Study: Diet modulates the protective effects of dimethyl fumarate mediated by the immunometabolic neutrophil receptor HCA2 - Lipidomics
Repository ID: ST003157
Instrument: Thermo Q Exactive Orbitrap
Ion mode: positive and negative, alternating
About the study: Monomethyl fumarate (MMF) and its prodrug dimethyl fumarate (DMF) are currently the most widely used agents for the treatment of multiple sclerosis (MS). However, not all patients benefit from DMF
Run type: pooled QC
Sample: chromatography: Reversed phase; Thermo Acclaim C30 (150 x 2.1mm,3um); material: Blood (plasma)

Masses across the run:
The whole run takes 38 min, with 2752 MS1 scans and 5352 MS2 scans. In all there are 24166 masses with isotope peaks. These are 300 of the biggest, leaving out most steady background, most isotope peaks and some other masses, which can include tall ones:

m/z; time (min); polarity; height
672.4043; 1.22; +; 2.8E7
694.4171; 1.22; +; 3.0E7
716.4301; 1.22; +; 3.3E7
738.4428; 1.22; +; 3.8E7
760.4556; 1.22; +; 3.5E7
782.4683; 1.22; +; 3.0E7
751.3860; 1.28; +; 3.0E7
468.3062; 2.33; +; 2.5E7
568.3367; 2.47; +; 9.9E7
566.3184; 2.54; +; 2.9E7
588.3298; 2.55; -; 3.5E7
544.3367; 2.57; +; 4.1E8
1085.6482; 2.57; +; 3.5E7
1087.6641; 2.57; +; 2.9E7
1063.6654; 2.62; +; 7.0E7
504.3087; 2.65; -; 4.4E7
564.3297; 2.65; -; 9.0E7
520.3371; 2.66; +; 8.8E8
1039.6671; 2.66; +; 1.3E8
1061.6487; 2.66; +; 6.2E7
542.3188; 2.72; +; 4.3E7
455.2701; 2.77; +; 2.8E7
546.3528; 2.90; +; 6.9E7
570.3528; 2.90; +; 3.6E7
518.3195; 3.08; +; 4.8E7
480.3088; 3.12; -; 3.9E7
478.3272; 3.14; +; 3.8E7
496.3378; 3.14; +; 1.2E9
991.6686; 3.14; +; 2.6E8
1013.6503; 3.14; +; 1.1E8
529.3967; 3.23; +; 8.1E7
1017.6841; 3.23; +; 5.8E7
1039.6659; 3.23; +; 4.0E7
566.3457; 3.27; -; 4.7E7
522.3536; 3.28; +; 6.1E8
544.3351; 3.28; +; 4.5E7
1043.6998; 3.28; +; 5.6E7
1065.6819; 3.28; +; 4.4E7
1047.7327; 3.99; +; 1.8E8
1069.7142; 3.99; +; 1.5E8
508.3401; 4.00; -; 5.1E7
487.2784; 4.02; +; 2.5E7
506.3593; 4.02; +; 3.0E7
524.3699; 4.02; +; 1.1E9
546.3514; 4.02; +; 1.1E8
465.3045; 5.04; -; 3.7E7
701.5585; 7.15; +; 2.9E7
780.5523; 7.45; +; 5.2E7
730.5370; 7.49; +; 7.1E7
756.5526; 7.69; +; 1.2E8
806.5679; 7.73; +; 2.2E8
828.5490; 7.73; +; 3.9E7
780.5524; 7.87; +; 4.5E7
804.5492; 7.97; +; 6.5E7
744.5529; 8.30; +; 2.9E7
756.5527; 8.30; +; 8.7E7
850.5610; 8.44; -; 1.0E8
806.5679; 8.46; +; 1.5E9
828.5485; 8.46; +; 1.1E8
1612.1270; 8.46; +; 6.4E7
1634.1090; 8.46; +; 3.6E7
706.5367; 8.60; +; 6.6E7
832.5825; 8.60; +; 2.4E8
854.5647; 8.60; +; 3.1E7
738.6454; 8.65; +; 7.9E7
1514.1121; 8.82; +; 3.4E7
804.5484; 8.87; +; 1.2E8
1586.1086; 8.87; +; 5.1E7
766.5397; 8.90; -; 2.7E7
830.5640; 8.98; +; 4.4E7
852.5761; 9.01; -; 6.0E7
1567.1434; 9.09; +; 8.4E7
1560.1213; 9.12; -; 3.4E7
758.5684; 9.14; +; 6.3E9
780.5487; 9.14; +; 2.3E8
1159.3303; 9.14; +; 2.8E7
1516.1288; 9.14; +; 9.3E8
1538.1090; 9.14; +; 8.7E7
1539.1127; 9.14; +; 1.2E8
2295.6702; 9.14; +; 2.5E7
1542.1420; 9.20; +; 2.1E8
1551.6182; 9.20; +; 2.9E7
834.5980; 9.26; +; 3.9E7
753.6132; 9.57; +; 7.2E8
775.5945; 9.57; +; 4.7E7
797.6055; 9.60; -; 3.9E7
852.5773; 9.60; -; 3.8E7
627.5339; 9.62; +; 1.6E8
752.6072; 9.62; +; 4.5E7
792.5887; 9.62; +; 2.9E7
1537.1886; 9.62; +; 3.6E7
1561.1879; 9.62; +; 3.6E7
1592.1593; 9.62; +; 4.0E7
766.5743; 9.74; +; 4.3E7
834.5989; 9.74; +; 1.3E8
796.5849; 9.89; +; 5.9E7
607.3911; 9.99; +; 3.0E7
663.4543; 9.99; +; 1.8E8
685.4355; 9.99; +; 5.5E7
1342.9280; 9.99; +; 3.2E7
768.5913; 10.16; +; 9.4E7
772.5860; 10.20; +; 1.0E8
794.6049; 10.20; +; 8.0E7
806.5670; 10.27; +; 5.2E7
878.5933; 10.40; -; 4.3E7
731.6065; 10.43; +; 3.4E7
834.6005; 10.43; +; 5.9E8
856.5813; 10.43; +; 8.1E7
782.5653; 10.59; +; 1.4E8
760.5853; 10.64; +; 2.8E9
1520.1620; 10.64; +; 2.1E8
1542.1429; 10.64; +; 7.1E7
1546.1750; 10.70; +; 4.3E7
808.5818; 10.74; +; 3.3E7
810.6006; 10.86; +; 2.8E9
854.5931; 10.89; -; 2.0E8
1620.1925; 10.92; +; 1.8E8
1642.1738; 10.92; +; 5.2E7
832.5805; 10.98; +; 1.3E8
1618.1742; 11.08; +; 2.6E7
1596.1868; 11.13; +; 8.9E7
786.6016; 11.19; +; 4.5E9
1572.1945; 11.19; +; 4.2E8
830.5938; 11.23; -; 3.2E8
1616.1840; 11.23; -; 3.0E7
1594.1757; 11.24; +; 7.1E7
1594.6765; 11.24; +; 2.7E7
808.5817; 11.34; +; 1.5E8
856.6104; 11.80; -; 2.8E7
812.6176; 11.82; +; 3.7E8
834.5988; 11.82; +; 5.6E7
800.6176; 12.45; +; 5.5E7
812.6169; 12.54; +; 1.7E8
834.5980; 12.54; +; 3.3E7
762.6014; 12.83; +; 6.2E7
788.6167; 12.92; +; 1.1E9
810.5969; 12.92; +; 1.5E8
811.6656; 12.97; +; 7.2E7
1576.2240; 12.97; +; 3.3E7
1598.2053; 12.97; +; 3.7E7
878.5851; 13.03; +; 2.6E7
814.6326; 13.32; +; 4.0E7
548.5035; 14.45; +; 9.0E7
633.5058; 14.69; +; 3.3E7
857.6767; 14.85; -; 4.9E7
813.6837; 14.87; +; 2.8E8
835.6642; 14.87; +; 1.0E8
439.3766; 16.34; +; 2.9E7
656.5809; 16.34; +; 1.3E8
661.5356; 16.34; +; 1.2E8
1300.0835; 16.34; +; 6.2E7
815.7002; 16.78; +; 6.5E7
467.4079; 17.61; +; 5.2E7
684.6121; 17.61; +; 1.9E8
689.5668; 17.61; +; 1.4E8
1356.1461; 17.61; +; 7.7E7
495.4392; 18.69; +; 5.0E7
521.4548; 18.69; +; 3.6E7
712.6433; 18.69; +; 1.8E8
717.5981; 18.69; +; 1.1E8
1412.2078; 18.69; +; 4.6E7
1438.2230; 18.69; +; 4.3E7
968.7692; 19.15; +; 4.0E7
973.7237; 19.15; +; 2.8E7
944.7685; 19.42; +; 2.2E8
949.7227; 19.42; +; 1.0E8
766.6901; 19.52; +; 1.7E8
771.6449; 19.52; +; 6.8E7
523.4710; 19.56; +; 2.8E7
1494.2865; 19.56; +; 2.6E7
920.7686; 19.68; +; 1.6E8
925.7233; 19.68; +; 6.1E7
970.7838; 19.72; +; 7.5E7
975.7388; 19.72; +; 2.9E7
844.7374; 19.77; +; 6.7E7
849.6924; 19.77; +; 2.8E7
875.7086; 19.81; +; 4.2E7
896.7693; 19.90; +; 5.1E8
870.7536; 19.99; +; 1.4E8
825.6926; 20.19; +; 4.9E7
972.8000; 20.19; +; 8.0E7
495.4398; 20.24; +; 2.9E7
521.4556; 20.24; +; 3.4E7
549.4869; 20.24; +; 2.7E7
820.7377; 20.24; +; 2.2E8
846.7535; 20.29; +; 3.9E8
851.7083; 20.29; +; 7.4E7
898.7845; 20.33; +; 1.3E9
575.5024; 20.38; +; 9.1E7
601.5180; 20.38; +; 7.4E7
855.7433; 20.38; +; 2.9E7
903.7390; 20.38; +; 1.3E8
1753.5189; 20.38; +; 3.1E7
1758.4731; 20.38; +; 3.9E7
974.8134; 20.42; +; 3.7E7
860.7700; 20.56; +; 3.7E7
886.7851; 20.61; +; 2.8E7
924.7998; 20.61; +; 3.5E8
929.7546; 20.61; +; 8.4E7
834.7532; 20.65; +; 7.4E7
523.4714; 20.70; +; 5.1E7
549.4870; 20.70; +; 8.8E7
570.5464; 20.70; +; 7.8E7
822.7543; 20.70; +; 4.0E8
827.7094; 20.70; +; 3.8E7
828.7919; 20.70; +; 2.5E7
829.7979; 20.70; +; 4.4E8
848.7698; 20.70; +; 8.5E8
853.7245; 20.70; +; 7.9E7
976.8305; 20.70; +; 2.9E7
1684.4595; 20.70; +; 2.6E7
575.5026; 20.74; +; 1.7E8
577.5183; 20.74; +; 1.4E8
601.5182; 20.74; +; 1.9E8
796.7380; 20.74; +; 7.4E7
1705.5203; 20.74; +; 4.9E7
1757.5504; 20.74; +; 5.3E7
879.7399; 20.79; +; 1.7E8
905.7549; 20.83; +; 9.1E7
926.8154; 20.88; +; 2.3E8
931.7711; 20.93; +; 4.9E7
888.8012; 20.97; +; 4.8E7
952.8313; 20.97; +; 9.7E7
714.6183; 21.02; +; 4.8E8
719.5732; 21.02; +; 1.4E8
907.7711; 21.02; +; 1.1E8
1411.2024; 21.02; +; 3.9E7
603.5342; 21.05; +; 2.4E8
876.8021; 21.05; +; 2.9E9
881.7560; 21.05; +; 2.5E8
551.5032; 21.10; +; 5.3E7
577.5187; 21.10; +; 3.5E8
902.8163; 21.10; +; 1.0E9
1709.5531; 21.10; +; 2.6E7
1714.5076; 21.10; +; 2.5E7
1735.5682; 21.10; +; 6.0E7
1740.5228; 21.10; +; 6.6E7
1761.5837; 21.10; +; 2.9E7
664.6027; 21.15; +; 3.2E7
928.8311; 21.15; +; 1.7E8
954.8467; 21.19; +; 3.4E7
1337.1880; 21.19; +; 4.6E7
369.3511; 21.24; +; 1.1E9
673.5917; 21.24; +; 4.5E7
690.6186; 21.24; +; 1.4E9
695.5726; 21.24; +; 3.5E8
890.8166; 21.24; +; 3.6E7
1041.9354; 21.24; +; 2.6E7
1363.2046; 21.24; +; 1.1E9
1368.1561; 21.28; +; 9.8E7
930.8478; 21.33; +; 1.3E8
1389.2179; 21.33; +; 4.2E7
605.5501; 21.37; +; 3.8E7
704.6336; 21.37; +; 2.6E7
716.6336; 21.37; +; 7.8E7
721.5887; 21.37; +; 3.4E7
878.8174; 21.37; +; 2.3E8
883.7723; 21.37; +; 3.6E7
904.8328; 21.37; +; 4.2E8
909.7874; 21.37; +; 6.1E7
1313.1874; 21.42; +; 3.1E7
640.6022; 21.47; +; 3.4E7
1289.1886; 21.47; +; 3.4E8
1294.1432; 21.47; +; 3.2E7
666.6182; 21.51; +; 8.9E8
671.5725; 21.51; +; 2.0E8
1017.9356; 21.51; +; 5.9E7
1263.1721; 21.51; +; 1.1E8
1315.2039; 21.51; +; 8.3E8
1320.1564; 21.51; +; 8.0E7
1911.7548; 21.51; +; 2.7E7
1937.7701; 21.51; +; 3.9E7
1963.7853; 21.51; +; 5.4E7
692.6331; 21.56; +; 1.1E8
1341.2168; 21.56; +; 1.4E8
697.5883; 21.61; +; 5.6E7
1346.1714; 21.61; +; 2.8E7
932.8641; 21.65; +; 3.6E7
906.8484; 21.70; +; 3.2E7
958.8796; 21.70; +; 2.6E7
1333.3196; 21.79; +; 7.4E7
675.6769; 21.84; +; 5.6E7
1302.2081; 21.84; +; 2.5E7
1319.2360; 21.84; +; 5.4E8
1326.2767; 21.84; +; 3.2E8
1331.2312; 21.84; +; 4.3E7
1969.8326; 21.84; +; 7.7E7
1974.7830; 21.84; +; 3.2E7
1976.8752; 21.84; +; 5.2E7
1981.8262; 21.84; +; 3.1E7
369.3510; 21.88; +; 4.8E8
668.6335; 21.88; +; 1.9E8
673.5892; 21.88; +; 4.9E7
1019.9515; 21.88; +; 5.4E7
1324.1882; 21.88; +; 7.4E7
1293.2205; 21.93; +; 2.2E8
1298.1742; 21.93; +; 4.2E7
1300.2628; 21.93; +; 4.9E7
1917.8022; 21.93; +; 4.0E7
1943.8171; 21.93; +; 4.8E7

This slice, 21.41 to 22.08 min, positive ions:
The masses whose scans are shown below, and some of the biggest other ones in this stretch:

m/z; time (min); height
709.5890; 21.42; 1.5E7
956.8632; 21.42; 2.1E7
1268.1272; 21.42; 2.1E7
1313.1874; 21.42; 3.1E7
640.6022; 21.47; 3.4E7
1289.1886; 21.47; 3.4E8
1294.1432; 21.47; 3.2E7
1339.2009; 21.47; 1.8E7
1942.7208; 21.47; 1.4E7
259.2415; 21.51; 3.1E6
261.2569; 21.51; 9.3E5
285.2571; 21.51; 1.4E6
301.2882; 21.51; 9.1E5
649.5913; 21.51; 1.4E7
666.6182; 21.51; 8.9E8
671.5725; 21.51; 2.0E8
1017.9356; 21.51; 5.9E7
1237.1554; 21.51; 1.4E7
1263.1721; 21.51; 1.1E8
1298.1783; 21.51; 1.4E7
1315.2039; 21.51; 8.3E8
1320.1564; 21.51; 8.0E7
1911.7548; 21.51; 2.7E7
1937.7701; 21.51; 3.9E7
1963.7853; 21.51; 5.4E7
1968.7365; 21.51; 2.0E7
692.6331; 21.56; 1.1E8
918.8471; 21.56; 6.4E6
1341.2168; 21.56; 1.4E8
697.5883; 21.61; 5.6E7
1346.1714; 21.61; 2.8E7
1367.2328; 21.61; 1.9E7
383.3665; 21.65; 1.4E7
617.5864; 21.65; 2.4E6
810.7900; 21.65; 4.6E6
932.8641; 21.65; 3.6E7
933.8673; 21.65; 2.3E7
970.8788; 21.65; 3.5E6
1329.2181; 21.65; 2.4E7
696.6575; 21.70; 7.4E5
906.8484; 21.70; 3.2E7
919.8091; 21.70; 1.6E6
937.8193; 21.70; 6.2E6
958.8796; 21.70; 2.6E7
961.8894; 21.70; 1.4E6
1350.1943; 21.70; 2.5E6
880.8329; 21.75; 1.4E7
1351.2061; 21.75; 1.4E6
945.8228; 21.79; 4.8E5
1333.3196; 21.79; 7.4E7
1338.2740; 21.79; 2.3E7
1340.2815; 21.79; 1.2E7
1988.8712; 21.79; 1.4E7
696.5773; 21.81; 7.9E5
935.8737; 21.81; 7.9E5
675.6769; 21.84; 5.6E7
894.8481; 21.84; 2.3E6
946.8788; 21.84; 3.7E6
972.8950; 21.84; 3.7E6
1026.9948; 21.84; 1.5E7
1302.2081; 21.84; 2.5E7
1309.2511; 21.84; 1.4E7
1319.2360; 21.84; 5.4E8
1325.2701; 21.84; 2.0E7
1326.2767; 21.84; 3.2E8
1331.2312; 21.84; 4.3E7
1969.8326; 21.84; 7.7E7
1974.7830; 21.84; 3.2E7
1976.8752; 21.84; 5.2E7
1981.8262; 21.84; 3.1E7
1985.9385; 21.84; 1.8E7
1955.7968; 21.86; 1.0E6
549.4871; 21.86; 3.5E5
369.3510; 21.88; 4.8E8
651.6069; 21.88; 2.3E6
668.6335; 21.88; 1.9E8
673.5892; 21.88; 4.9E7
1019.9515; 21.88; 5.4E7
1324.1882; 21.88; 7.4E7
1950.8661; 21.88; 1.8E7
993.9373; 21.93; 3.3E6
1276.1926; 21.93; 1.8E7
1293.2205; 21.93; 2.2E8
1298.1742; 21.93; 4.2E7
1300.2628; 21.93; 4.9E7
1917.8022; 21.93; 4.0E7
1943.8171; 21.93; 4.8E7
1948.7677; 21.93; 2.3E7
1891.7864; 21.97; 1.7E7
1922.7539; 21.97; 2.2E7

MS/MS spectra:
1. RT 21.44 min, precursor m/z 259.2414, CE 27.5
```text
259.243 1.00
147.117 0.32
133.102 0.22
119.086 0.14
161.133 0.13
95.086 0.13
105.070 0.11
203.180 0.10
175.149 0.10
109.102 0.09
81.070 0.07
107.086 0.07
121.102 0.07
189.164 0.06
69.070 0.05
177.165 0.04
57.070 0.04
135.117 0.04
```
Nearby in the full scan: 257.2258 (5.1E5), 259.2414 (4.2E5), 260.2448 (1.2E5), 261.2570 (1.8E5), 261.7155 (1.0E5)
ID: The ion is C19H31+. Confidence 0.95.
Assigned peaks: 57.070 C4H9+; 69.070 C5H9+; 81.070 C6H9+; 95.086 C7H11+; 105.070 C8H9+; 107.086 C8H11+; 109.102 C8H13+; 119.086 C9H11+; 121.102 C9H13+; 133.102 C10H13+; 135.117 C10H15+; 147.117 C11H15+; 161.133 C12H17+ loss of C7H14; 175.149 C13H19+ loss of C6H12; 177.165 C13H21+ loss of C6H10; 189.164 C14H21+ loss of C5H10; 203.180 C15H23+ loss of C4H8; 259.243 C19H31+ precursor

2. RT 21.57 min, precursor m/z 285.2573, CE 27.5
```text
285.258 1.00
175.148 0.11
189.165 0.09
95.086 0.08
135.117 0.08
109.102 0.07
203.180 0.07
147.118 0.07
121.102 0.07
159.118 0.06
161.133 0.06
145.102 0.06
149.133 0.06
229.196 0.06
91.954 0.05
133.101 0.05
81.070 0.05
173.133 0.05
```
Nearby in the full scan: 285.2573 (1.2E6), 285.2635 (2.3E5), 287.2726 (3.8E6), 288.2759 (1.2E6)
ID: The ion is C21H33+. Confidence 1.00.
Structure candidates, most likely first: 0.44 pregnanediol, CC(O)C1CCC2C3CCC4CC(O)CCC4(C)C3CCC12C as [M+H-2H2O]+; 0.04 5alpha-pregnene-3beta-ol, C=CC1CCC2C3CCC4CC(O)CCC4(C)C3CCC12C as [M+H-H2O]+; 0.52 not listed
Assigned peaks: 81.070 C6H9+; 95.086 C7H11+; 109.102 C8H13+; 121.102 C9H13+; 133.101 C10H13+; 135.117 C10H15+; 145.102 C11H13+; 147.118 C11H15+; 149.133 C11H17+; 159.118 C12H15+; 161.133 C12H17+; 173.133 C13H17+; 175.148 C13H19+; 189.165 C14H21+ loss of C7H12; 203.180 C15H23+ loss of C6H10; 229.196 C17H25+ loss of C4H8; 285.258 C21H33+ precursor

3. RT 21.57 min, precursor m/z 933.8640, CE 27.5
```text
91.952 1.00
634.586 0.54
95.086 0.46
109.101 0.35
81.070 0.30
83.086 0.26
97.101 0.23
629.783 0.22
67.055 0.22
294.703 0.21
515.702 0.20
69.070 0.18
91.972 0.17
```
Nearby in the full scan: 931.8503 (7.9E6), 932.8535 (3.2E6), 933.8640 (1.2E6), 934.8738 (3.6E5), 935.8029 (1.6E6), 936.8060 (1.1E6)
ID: Ion formula probably C58H113N2O6+. Another ion of the same compound would help confirm this.

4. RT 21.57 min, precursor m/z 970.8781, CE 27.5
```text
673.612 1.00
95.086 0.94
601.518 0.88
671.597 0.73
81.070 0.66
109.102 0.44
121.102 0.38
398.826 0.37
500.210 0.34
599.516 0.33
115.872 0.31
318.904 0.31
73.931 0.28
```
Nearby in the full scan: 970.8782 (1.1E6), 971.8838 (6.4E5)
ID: The ion is C62H116NO6+. Confidence 1.00.
Assigned peaks: 81.070 C6H9+; 95.086 C7H11+; 109.102 C8H13+; 121.102 C9H13+; 601.518 C39H69O4+; 671.597 C44H79O4+; 673.612 C44H81O4+

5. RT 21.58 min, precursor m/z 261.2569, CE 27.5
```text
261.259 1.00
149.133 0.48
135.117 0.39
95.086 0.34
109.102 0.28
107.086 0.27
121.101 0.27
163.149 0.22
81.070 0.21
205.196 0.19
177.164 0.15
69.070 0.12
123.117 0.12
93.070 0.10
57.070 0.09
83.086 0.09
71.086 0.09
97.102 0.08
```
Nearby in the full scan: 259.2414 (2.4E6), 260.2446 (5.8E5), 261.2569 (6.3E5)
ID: The ion is C19H33+. Confidence 1.00.
Assigned peaks: 57.070 C4H9+; 69.070 C5H9+; 71.086 C5H11+; 81.070 C6H9+; 83.086 C6H11+; 93.070 C7H9+; 95.086 C7H11+; 97.102 C7H13+; 107.086 C8H11+; 109.102 C8H13+; 121.101 C9H13+; 123.117 C9H15+; 135.117 C10H15+; 149.133 C11H17+; 163.149 C12H19+ loss of C7H14; 177.164 C13H21+ loss of C6H12; 205.196 C15H25+ loss of C4H8; 261.259 C19H33+ precursor

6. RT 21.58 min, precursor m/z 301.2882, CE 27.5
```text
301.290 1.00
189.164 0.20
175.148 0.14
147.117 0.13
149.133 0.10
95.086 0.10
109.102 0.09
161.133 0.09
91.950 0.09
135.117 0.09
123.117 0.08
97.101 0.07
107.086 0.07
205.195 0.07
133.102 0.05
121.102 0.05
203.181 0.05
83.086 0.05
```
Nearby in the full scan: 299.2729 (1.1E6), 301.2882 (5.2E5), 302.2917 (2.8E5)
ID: The ion is C22H37+. Confidence 0.97.
Assigned peaks: 83.086 C6H11+; 95.086 C7H11+; 97.101 C7H13+; 107.086 C8H11+; 109.102 C8H13+; 121.102 C9H13+; 123.117 C9H15+; 133.102 C10H13+; 135.117 C10H15+; 147.117 C11H15+; 149.133 C11H17+; 161.133 C12H17+; 175.148 C13H19+; 189.164 C14H21+; 203.181 C15H23+ loss of C7H14; 205.195 C15H25+ loss of C7H12; 301.290 C22H37+ precursor

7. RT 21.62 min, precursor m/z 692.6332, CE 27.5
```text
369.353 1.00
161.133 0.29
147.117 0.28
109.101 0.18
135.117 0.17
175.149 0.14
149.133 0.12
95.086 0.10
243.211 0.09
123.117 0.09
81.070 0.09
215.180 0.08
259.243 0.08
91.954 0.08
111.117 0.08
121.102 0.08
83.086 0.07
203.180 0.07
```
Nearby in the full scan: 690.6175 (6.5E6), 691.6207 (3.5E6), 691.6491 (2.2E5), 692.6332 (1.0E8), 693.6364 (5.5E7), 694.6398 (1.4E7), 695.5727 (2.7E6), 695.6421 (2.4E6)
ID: Fragments are those of a cholesteryl ester. Mass fits CE 20:3, C47H78O2, as [M+NH4]+.
Assigned peaks: 81.070 C6H9+; 83.086 C6H11+; 95.086 C7H11+; 109.101 C8H13+; 111.117 C8H15+; 121.102 C9H13+; 123.117 C9H15+; 135.117 C10H15+; 147.117 C11H15+; 149.133 C11H17+; 161.133 C12H17+; 175.149 C13H19+; 203.180 C15H23+; 215.180 C16H23+; 243.211 C18H27+; 259.243 C19H31+; 369.353 C27H45+

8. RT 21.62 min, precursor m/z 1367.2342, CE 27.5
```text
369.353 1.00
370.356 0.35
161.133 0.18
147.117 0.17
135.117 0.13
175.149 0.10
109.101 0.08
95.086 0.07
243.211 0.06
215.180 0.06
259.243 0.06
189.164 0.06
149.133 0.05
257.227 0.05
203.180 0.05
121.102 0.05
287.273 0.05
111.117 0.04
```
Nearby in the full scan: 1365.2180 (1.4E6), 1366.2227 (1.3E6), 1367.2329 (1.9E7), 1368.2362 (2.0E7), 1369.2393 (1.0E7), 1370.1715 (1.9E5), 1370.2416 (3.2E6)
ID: Appears at about the same time as scan 7, and together they fit one molecule, C47H78O2, as [M+NH4]+ there and [2M+NH4]+ here. [2M+NH4]+ of CE 20:3, C47H78O2. Another ion of the same compound would help confirm this. Confidence 0.91.
Assigned peaks: 95.086 C7H11+; 109.101 C8H13+; 111.117 C8H15+; 121.102 C9H13+; 135.117 C10H15+; 147.117 C11H15+; 149.133 C11H17+; 161.133 C12H17+; 175.149 C13H19+; 189.164 C14H21+; 203.180 C15H23+; 215.180 C16H23+; 243.211 C18H27+; 257.227 C19H29+; 259.243 C19H31+; 287.273 C21H35+; 369.353 C27H45+

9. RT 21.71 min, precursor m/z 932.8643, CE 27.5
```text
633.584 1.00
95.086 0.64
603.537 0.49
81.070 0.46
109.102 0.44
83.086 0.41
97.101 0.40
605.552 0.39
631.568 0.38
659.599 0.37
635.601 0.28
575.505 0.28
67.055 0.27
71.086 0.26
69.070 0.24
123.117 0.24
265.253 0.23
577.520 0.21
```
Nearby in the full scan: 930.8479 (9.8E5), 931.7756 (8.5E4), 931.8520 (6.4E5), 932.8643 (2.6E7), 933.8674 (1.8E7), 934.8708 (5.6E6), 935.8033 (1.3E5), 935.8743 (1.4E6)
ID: triacylglycerol; TG 56:2; C59H110O6; [M+NH4]+.
Assigned peaks: 67.055 C5H7+; 69.070 C5H9+; 71.086 C5H11+; 81.070 C6H9+; 83.086 C6H11+; 95.086 C7H11+; 97.101 C7H13+; 109.102 C8H13+; 123.117 C9H15+; 265.253 C18H33O+; 575.505 C37H67O4+; 577.520 C37H69O4+; 603.537 C39H71O4+; 605.552 C39H73O4+; 631.568 C41H75O4+; 633.584 C41H77O4+; 635.601 C41H79O4+; 659.599 C43H79O4+

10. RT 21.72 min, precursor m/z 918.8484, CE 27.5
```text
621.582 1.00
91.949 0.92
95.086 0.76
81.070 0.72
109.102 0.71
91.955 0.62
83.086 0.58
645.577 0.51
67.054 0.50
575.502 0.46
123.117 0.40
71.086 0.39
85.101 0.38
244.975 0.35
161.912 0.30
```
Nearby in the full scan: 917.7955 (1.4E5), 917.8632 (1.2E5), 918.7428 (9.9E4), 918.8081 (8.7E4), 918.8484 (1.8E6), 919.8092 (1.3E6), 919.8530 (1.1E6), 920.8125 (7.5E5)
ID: Level 3: TG 55:2 | C58H108O6 | [M+NH4]+.
Assigned peaks: 67.054 C5H7+; 71.086 C5H11+; 81.070 C6H9+; 83.086 C6H11+; 85.101 C6H13+; 95.086 C7H11+; 109.102 C8H13+; 123.117 C9H15+; 575.502 C37H67O4+; 621.582 C40H77O4+

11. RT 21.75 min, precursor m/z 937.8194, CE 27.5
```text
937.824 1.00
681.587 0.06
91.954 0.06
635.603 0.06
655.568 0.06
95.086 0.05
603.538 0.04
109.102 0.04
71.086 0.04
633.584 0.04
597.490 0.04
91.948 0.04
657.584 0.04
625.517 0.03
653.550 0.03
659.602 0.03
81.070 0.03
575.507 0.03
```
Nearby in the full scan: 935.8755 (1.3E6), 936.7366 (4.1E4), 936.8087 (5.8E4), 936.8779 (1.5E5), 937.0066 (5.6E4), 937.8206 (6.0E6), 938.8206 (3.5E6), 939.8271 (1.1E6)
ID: Elutes with scan 9, and together they fit one molecule, C59H110O6, as [M+NH4]+ there and [M+Na]+ here. That would make the ion C59H110NaO6+.
Assigned peaks: 71.086 C5H11+; 81.070 C6H9+; 95.086 C7H11+; 109.102 C8H13+; 597.490 C37H66NaO4+; 625.517 C39H70NaO4+; 635.603 C41H79O4+; 653.550 C41H74NaO4+; 681.587 C43H78NaO4+; 937.824 C59H110NaO6+ precursor

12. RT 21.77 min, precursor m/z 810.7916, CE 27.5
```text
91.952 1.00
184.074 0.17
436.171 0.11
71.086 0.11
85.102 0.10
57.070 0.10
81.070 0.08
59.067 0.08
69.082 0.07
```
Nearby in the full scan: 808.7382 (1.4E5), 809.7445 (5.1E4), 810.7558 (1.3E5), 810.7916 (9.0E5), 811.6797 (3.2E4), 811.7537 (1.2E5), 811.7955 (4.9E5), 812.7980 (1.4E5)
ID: Ion formula probably C51H104NO5+. Some main peaks are unassigned, so the spectrum may be mixed.

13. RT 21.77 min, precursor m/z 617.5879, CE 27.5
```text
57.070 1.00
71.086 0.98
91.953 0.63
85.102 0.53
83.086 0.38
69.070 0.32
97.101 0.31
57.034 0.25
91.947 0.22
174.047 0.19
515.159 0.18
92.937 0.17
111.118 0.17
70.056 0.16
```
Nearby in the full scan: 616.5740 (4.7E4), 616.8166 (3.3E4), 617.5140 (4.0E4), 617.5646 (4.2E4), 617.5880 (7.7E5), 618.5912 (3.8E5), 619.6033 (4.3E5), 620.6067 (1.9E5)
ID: Ion formula probably C41H77O3+. Confidence 0.62.
Structure candidates for C41H76O3 [M+H]+, most likely first: 0.04 CC(C)CCCCCCCCCCCCCCCOCC(CO)OCCCCCCCCC1CCC2C(C1)C1C3CCC3C21 (in silico); 0.03 CC(C)CCCCCCCCCCCCCCCOCC(CO)OCCCCCCCCC1CCC2C3C=CCCC3C2C1 (in silico); 0.03 CCCCCCCCCCCCCCCCCCOCC(CO)OCCCCCCCCC1CCC2C(C1)C1C3CCC3C21 (in silico); 0.90 not listed
Assigned peaks: 57.034 C3H5O+; 57.070 C4H9+; 69.070 C5H9+; 71.086 C5H11+; 83.086 C6H11+; 85.102 C6H13+; 97.101 C7H13+; 111.118 C8H15+

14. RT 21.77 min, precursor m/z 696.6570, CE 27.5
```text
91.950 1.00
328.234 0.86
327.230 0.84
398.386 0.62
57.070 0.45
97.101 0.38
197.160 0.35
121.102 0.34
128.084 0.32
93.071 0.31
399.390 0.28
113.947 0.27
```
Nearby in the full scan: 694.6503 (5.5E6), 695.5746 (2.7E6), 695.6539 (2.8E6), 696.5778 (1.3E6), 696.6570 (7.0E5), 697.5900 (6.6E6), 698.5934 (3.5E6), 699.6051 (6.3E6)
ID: Ion formula probably C47H84NO2+. What was isolated is the M+2 isotope of that ion. The spectrum may be mixed.

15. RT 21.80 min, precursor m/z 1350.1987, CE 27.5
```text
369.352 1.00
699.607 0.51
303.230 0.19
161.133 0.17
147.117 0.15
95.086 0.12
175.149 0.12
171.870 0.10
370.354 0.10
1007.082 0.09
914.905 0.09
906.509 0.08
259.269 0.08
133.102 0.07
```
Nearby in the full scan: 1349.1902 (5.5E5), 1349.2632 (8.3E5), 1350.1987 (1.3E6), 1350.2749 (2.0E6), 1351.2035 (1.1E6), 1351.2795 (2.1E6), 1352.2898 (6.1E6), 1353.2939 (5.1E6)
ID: Likely the lipid CE 20:3 (C47H78O2, [2M+H]+). Another ion of the same compound would help confirm this. Confidence 0.74. The spectrum may be mixed.
Assigned peaks: 95.086 C7H11+; 133.102 C10H13+; 147.117 C11H15+; 161.133 C12H17+; 175.149 C13H19+; 369.352 C27H45+

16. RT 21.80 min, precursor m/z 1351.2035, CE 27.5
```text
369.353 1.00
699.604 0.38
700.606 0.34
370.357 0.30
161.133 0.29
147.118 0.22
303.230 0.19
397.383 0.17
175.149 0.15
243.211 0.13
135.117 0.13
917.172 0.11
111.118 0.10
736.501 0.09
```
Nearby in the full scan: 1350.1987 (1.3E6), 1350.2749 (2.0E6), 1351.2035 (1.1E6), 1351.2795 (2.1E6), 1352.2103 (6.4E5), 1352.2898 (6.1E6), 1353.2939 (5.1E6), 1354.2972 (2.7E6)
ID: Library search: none. Formula: undetermined. Fragments with one fitting formula: 161.133 C12H17+, 147.118 C11H15+, 135.117 C10H15+, 111.118 C8H15+. The spectrum may be mixed.

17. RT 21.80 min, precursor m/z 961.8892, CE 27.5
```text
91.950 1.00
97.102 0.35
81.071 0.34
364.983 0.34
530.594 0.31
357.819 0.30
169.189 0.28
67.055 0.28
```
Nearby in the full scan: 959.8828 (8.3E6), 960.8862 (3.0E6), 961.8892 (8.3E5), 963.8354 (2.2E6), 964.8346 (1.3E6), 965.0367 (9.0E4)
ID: Ion formula probably C60H117N2O6+. Another ion of the same compound would help confirm this. Some main peaks are unassigned, so the spectrum may be mixed.

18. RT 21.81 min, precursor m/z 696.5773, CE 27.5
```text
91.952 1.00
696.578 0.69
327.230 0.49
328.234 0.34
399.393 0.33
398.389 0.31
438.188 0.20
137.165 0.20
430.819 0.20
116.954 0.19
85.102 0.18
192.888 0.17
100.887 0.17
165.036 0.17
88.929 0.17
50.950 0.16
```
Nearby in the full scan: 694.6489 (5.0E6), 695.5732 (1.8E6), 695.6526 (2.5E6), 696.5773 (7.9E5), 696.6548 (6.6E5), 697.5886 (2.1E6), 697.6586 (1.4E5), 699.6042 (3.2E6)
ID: Ion formula probably C47H76NaO2+. What was isolated is the M+1 isotope of that ion.

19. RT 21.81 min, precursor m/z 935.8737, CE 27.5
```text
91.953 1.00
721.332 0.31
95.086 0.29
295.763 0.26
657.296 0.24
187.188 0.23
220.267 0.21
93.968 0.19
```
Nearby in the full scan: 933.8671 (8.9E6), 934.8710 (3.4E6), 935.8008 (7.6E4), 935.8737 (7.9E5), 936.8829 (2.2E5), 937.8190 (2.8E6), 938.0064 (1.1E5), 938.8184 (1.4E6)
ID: The ion is C58H115N2O6+. Another ion of the same compound would help confirm this. Some main peaks are unassigned, so the spectrum may be mixed.

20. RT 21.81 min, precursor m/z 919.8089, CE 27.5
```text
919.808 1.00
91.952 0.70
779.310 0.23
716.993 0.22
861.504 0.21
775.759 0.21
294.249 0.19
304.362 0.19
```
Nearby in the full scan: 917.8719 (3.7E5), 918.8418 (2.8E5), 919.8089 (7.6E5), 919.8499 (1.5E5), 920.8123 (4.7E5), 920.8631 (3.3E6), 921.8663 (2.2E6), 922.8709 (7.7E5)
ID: The ion is C59H108NaO5+. Another ion of the same compound would help confirm this. Some main peaks are unassigned, so the spectrum may be mixed.

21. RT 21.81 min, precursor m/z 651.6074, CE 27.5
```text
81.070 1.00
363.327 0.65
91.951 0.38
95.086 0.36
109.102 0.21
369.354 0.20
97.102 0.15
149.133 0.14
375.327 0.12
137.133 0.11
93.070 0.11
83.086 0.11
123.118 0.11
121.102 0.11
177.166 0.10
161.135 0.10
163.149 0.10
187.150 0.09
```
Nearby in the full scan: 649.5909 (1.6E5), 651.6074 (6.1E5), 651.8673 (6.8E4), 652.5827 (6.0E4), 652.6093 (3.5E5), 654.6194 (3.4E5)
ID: Tentatively the lipid CE 18:1 (C45H78O2, [M+H]+). Confidence 0.55.
Assigned peaks: 81.070 C6H9+; 83.086 C6H11+; 93.070 C7H9+; 95.086 C7H11+; 97.102 C7H13+; 109.102 C8H13+; 121.102 C9H13+; 123.118 C9H15+; 137.133 C10H17+; 149.133 C11H17+; 163.149 C12H19+; 187.150 C14H19+; 363.327 C24H43O2+; 369.354 C27H45+; 375.327 C25H43O2+

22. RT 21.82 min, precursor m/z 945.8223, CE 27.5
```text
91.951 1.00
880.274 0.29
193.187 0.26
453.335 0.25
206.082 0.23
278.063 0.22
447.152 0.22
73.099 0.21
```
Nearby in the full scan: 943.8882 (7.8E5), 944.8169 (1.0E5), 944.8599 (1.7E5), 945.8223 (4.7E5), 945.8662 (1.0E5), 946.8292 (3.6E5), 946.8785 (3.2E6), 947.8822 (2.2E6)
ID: Ion formula probably C61H110NaO5+. Another ion of the same compound would help confirm this. Some main peaks are unassigned, so the spectrum may be mixed.

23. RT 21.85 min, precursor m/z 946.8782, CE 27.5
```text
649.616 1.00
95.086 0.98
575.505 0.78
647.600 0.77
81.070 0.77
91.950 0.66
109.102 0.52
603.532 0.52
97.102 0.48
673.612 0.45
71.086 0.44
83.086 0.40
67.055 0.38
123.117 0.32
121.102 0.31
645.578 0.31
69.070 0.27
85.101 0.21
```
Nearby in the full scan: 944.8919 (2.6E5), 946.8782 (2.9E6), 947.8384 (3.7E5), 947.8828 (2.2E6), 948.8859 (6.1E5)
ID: Level 3: TG 57:2 | C60H112O6 | [M+NH4]+.
Assigned peaks: 67.055 C5H7+; 69.070 C5H9+; 71.086 C5H11+; 81.070 C6H9+; 83.086 C6H11+; 85.101 C6H13+; 95.086 C7H11+; 97.102 C7H13+; 109.102 C8H13+; 121.102 C9H13+; 123.117 C9H15+; 575.505 C37H67O4+; 603.532 C39H71O4+; 647.600 C42H79O4+; 649.616 C42H81O4+; 673.612 C44H81O4+

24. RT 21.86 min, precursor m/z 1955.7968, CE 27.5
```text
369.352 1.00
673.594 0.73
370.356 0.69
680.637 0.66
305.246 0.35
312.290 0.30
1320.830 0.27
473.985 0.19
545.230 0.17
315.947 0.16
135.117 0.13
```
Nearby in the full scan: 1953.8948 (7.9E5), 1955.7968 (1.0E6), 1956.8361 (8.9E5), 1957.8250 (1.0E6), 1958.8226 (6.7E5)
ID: Ion formula probably C126H236NO12+. Another ion of the same compound would help confirm this.

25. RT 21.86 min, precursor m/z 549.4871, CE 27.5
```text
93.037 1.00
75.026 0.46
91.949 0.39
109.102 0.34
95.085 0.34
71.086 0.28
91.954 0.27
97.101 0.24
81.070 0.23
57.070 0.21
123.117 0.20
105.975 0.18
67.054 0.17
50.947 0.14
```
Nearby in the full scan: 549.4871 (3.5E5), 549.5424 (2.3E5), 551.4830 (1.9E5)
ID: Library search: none. Formula: undetermined. Fragments with one fitting formula: 123.117 C9H15+, 109.102 C8H13+, 97.101 C7H13+, 95.085 C7H11+, 81.070 C6H9+, 71.086 C5H11+, 67.054 C5H7+, 57.070 C4H9+.

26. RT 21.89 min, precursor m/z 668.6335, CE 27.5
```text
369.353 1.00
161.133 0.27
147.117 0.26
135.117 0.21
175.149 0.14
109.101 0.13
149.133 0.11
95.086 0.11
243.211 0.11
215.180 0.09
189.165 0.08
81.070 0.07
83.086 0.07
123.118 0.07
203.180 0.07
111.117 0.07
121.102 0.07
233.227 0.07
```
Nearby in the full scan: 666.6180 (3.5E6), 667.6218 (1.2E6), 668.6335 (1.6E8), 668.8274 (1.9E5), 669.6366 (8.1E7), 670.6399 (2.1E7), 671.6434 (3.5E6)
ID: Elutes with scan 21, and together they fit one molecule, C45H78O2, as [M+H]+ there and [M+NH4]+ here. Fragments are those of a cholesteryl ester. Mass fits CE 18:1, C45H78O2, as [M+NH4]+.
Assigned peaks: 81.070 C6H9+; 83.086 C6H11+; 95.086 C7H11+; 109.101 C8H13+; 111.117 C8H15+; 121.102 C9H13+; 123.118 C9H15+; 135.117 C10H15+; 147.117 C11H15+; 149.133 C11H17+; 161.133 C12H17+; 175.149 C13H19+; 189.165 C14H21+; 203.180 C15H23+; 215.180 C16H23+; 233.227 C17H29+; 243.211 C18H27+; 369.353 C27H45+

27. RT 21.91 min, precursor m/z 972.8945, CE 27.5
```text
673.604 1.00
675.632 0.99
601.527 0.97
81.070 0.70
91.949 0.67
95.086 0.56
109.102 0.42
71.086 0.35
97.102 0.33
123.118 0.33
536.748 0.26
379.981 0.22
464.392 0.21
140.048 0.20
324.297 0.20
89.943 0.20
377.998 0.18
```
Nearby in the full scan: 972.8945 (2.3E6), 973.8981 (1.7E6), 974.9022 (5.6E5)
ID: The ion is C62H118NO6+. Confidence 1.00.
Assigned peaks: 71.086 C5H11+; 81.070 C6H9+; 95.086 C7H11+; 97.102 C7H13+; 109.102 C8H13+; 123.118 C9H15+; 464.392 C32H50NO+; 675.632 C44H83O4+

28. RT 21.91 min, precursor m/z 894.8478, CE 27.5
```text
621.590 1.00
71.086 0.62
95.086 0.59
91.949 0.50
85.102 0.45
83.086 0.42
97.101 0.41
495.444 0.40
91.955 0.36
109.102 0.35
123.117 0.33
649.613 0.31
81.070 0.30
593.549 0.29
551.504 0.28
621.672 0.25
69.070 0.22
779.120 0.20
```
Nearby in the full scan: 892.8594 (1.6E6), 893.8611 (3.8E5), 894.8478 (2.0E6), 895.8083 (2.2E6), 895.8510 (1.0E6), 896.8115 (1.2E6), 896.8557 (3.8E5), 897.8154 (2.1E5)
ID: Level 3: TG 53:0 | C56H108O6 | [M+NH4]+.
Assigned peaks: 69.070 C5H9+; 71.086 C5H11+; 81.070 C6H9+; 83.086 C6H11+; 85.102 C6H13+; 95.086 C7H11+; 97.101 C7H13+; 109.102 C8H13+; 123.117 C9H15+; 495.444 C31H59O4+; 551.504 C35H67O4+; 593.549 C38H73O4+; 649.613 C42H81O4+

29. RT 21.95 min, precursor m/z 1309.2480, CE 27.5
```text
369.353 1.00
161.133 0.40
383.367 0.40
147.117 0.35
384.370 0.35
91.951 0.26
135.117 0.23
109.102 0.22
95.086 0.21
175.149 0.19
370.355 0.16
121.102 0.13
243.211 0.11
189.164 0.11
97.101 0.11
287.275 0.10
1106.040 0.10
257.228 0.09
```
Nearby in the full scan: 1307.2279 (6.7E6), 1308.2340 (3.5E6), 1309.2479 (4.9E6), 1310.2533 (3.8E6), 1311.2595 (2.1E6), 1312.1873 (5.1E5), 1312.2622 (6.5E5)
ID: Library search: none. Formula: undetermined. Fragments with one fitting formula: 161.133 C12H17+, 147.117 C11H15+, 135.117 C10H15+, 121.102 C9H13+, 109.102 C8H13+, 97.101 C7H13+, 95.086 C7H11+.

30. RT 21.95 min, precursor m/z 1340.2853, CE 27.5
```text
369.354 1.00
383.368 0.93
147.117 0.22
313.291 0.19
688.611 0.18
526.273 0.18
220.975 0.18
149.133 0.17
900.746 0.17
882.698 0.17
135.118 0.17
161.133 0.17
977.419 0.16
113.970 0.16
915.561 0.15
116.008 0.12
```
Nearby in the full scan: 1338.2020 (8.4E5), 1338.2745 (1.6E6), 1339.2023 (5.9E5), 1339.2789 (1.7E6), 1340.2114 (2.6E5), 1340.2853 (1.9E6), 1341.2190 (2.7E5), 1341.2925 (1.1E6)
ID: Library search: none. Formula: undetermined. Fragments with one fitting formula: 161.133 C12H17+, 149.133 C11H17+, 147.117 C11H15+, 135.118 C10H15+.

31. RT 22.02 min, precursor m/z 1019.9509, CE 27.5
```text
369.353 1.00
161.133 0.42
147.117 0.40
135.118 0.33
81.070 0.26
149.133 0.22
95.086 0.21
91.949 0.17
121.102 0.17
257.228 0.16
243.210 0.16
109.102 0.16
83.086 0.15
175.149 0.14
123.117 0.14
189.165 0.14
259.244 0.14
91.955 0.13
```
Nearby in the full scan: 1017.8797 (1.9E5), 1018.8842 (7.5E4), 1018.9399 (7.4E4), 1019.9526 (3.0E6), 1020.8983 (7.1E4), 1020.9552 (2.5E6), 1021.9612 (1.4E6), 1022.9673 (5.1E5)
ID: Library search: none. Formula: undetermined. Fragments with one fitting formula: 161.133 C12H17+, 149.133 C11H17+, 147.117 C11H15+, 135.118 C10H15+, 123.117 C9H15+, 121.102 C9H13+, 109.102 C8H13+, 95.086 C7H11+, 83.086 C6H11+, 81.070 C6H9+.

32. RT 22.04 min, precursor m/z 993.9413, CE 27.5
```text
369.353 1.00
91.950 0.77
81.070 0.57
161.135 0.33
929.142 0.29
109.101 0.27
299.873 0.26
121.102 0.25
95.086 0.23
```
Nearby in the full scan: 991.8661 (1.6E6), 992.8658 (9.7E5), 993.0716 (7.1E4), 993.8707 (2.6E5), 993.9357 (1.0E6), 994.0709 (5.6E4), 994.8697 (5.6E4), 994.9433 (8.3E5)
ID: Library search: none. Formula: undetermined. Fragments with one fitting formula: 121.102 C9H13+, 109.101 C8H13+, 95.086 C7H11+, 81.070 C6H9+.

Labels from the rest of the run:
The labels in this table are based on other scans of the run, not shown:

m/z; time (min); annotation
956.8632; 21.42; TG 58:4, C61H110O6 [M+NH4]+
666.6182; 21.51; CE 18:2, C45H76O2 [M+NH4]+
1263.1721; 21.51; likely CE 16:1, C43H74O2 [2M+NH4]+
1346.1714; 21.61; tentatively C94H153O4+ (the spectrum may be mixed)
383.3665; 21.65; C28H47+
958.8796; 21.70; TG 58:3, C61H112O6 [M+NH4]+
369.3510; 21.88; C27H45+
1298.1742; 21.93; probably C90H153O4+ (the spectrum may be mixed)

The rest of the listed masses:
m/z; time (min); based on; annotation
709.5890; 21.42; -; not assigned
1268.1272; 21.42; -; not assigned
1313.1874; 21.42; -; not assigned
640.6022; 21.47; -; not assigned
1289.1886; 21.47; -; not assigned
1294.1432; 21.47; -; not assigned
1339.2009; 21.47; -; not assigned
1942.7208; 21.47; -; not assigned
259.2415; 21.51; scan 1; C19H31+
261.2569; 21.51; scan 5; C19H33+
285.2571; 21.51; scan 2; C21H33+
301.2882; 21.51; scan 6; C22H37+
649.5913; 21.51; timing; probably [M+H]+ of the molecule that gives 666.6182 (CE 18:2)
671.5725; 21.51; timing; probably [M+Na]+ of the molecule that gives 666.6182 (CE 18:2)
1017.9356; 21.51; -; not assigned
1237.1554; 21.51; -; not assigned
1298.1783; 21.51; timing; probably [2M+H]+ of the molecule that gives 666.6182 (CE 18:2)
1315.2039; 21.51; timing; probably [2M+NH4]+ of the molecule that gives 666.6182 (CE 18:2)
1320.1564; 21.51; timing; probably [2M+Na]+ of the molecule that gives 666.6182 (CE 18:2)
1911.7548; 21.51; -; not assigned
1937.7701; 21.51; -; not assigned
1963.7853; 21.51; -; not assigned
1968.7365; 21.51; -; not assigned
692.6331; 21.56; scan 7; CE 20:3, C47H78O2 [M+NH4]+
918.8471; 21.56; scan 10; TG 55:2, C58H108O6 [M+NH4]+
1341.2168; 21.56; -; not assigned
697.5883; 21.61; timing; probably [M+Na]+ of the molecule that gives 692.6331 (CE 20:3)
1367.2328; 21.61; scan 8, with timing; probably [2M+NH4]+ of the molecule that gives 692.6331 (CE 20:3)
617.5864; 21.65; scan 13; tentatively C41H77O3+
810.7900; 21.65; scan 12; tentatively C51H104NO5+ (the spectrum may be mixed)
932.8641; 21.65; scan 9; TG 56:2, C59H110O6 [M+NH4]+
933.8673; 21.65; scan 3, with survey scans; probably an isotope peak of 932.8641, and not the ion that its scan alone suggests
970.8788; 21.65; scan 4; C62H116NO6+
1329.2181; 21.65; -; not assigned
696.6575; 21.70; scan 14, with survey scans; probably an isotope peak of 694.6487
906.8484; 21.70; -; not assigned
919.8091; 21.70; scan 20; probably C59H108NaO5+ (the spectrum may be mixed)
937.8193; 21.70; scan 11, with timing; probably [M+Na]+ of the molecule that gives 932.8641 (TG 56:2)
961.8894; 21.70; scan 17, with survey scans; probably an isotope peak of 958.8796, and not the ion that its scan alone suggests
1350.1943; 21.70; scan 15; likely CE 20:3, C47H78O2 [2M+H]+ (the spectrum may be mixed)
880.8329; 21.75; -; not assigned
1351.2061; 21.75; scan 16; not assigned
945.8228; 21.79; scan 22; tentatively C61H110NaO5+ (the spectrum may be mixed)
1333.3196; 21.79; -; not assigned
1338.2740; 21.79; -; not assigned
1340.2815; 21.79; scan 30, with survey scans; probably an isotope peak of 1338.2740
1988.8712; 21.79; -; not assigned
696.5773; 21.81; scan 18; perhaps an isotope peak of C47H76NaO2+
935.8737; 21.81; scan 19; probably C58H115N2O6+ (the spectrum may be mixed)
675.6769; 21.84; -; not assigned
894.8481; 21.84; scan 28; TG 53:0, C56H108O6 [M+NH4]+
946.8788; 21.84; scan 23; TG 57:2, C60H112O6 [M+NH4]+
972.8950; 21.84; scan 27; C62H118NO6+
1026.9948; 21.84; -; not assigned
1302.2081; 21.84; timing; probably [2M+H]+ of the molecule that gives 668.6335 (CE 18:1)
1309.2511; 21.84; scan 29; not assigned
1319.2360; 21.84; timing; probably [2M+NH4]+ of the molecule that gives 668.6335 (CE 18:1)
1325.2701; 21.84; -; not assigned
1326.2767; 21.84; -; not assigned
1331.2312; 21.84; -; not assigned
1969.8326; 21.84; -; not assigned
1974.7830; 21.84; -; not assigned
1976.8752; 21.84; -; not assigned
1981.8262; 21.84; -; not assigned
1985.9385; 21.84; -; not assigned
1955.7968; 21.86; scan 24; tentatively C126H236NO12+
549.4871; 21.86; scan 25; not assigned
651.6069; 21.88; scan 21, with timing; probably [M+H]+ of the molecule that gives 668.6335 (CE 18:1)
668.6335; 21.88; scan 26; CE 18:1, C45H78O2 [M+NH4]+
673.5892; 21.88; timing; probably [M+Na]+ of the molecule that gives 668.6335 (CE 18:1)
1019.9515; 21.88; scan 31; not assigned
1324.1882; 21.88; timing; probably [2M+Na]+ of the molecule that gives 668.6335 (CE 18:1)
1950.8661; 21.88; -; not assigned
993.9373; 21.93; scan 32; not assigned
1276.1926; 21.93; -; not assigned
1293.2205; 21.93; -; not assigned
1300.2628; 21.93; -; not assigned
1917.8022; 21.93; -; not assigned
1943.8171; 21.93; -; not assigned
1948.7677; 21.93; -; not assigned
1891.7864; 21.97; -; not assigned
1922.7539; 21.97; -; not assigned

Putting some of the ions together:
- At 21.51 min, 6 masses probably come from one molecule, CE 18:2 (C45H76O2): 666.6182 [M+NH4]+, 649.5913 [M+H]+, 671.5725 [M+Na]+, 1298.1783 [2M+H]+, 1320.1564 [2M+Na]+ and 1315.2039 [2M+NH4]+.
- At 21.56 min, 3 masses probably come from one molecule, CE 20:3 (C47H78O2): 692.6331 [M+NH4]+, 697.5883 [M+Na]+ and 1367.2328 [2M+NH4]+.
- At 21.65 min, 2 masses probably come from one molecule, TG 56:2 (C59H110O6): 932.8641 [M+NH4]+ and 937.8193 [M+Na]+.
- At 21.88 min, 6 masses probably come from one molecule, CE 18:1 (C45H78O2): 668.6335 [M+NH4]+, 651.6069 [M+H]+, 673.5892 [M+Na]+, 1302.2081 [2M+H]+, 1324.1882 [2M+Na]+ and 1319.2360 [2M+NH4]+.